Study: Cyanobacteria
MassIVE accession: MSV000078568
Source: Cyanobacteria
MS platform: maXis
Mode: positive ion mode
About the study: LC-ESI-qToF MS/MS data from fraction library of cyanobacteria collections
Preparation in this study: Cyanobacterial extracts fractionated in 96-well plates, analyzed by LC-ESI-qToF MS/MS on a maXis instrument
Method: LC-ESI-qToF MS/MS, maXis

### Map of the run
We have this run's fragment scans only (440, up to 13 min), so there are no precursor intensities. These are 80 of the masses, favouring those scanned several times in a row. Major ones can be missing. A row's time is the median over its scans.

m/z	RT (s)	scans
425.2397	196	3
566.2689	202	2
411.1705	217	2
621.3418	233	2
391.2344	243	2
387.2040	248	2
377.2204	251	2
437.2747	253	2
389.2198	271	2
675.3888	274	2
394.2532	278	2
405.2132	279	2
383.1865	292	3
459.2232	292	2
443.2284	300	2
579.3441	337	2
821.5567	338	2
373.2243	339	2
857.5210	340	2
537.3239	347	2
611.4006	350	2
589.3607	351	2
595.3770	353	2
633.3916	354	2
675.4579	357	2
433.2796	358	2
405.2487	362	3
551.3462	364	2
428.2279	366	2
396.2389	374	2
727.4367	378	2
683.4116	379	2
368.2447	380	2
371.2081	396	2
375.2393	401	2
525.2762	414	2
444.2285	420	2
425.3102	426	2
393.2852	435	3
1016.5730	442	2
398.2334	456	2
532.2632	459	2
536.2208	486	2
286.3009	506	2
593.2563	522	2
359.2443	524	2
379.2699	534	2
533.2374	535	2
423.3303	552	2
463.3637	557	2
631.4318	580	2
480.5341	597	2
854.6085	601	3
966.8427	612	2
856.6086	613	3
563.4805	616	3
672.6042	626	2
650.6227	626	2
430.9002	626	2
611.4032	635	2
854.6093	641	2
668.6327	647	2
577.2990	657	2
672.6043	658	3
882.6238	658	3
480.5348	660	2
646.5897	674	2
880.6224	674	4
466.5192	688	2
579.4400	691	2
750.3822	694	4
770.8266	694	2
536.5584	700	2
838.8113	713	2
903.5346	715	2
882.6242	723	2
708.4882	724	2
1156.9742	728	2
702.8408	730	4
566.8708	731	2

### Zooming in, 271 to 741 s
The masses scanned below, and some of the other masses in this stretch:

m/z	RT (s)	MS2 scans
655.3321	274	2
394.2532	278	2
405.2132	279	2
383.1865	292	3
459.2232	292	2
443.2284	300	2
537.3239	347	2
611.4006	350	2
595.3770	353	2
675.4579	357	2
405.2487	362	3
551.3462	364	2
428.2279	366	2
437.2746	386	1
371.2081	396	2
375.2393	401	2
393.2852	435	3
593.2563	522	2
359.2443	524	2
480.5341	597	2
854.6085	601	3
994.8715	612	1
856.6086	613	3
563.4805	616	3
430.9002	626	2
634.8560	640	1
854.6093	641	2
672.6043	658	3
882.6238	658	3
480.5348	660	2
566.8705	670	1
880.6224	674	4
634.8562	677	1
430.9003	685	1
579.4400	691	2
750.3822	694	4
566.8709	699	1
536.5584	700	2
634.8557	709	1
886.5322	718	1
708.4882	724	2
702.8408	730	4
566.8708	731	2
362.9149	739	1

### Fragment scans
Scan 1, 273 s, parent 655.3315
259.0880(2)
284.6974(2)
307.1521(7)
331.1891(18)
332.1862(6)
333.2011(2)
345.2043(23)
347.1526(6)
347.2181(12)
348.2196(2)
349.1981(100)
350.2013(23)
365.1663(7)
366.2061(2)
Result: Ion formula probably C33H51O13+.

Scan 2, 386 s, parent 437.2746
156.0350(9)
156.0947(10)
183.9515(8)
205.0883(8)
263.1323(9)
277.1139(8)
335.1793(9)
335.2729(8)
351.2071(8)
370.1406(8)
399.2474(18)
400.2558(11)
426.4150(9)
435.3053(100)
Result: Ion formula probably C25H38N2NaO3+. Another ion of the same compound would help confirm this. Some main peaks are unassigned, so the spectrum may be mixed.

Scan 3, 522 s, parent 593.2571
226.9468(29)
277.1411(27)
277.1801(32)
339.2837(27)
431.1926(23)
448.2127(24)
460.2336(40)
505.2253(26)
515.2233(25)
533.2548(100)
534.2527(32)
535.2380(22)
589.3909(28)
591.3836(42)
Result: Ion formula probably C28H42NaO12+.

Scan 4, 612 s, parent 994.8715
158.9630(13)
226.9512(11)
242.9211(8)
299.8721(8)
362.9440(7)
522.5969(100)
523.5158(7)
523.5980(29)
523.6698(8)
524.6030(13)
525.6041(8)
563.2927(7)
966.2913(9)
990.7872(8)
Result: Ion formula probably C64H116NO6+. A better scan would help confirm this. Some main peaks are unassigned, so the spectrum may be mixed.

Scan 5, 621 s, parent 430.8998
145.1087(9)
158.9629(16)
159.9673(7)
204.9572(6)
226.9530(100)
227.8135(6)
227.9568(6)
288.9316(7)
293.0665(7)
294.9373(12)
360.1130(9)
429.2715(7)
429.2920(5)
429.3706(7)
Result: Likely inorganic or metal-containing ion.

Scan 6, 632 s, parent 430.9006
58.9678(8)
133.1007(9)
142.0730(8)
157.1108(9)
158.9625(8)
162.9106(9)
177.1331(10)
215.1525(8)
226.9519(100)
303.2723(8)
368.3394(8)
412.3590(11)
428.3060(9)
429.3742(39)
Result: Likely inorganic or metal-containing ion. A better scan would help confirm this.

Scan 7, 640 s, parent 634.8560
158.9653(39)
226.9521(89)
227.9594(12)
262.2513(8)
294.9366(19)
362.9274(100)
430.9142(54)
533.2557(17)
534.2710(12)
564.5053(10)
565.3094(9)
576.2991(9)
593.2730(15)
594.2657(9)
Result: Likely inorganic or metal-containing ion. A better scan would help confirm this.

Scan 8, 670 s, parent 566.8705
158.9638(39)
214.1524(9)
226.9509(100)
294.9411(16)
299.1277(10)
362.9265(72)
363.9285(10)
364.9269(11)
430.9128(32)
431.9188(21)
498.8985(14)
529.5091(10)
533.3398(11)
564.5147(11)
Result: Likely inorganic or metal-containing ion.

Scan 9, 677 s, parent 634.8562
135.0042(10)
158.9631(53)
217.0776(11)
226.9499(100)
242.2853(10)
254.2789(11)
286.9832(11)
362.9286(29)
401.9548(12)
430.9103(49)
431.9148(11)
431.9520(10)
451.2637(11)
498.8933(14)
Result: Likely inorganic or metal-containing ion. A better scan would help confirm this.

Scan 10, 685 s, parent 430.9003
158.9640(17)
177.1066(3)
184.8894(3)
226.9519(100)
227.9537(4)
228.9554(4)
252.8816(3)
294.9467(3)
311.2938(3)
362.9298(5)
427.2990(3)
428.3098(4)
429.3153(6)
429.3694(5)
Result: Likely inorganic or metal-containing ion.

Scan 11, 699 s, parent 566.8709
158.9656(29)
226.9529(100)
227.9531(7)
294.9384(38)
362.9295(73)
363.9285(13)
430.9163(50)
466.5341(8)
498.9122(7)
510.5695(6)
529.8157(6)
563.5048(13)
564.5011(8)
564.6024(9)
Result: Likely inorganic or metal-containing ion.

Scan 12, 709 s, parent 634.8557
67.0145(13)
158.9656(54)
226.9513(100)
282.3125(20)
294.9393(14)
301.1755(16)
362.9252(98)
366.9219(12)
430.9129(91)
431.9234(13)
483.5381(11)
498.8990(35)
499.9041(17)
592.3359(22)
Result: Likely inorganic or metal-containing ion.

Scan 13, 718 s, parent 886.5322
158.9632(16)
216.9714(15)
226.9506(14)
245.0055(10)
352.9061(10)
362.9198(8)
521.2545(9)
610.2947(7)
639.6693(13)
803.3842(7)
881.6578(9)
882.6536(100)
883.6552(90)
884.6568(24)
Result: Ion formula probably C55H72N3O7+. Another ion of the same compound would help confirm this. Some main peaks are unassigned, so the spectrum may be mixed.

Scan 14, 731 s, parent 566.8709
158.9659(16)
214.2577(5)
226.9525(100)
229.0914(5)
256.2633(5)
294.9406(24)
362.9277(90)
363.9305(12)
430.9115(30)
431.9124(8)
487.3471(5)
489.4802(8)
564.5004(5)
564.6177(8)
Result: Likely inorganic or metal-containing ion.

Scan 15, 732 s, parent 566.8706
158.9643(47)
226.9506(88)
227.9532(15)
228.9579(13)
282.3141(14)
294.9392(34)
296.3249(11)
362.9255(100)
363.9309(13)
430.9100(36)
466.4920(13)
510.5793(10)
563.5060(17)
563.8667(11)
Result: Likely inorganic or metal-containing ion. A better scan would help confirm this.

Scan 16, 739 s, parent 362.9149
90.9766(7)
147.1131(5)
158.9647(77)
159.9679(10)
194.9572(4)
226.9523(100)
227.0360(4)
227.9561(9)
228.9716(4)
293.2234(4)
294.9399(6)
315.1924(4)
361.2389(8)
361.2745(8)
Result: Likely inorganic or metal-containing ion.

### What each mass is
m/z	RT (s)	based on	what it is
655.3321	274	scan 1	tentatively C33H51O13+
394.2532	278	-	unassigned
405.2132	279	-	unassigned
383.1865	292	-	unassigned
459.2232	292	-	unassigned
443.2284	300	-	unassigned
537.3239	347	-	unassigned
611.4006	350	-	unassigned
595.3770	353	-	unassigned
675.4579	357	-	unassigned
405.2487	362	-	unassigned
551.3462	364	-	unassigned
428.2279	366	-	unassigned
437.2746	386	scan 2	tentatively C25H38N2NaO3+ (the spectrum may be mixed)
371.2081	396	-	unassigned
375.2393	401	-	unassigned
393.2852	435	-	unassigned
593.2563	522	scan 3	tentatively C28H42NaO12+
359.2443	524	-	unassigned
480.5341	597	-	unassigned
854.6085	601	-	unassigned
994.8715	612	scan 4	tentatively C64H116NO6+ (the spectrum may be mixed)
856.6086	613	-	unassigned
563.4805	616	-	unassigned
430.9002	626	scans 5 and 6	probably an inorganic or metal-containing ion
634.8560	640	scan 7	probably an inorganic or metal-containing ion
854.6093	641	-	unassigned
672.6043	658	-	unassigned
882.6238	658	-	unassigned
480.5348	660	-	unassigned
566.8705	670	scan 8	probably an inorganic or metal-containing ion
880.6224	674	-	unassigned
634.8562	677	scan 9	probably an inorganic or metal-containing ion
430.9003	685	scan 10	probably an inorganic or metal-containing ion
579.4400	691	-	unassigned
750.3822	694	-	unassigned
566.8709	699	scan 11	probably an inorganic or metal-containing ion
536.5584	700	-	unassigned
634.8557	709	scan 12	probably an inorganic or metal-containing ion
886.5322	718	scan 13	tentatively C55H72N3O7+ (the spectrum may be mixed)
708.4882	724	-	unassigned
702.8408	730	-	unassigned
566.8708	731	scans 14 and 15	probably an inorganic or metal-containing ion
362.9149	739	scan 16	probably an inorganic or metal-containing ion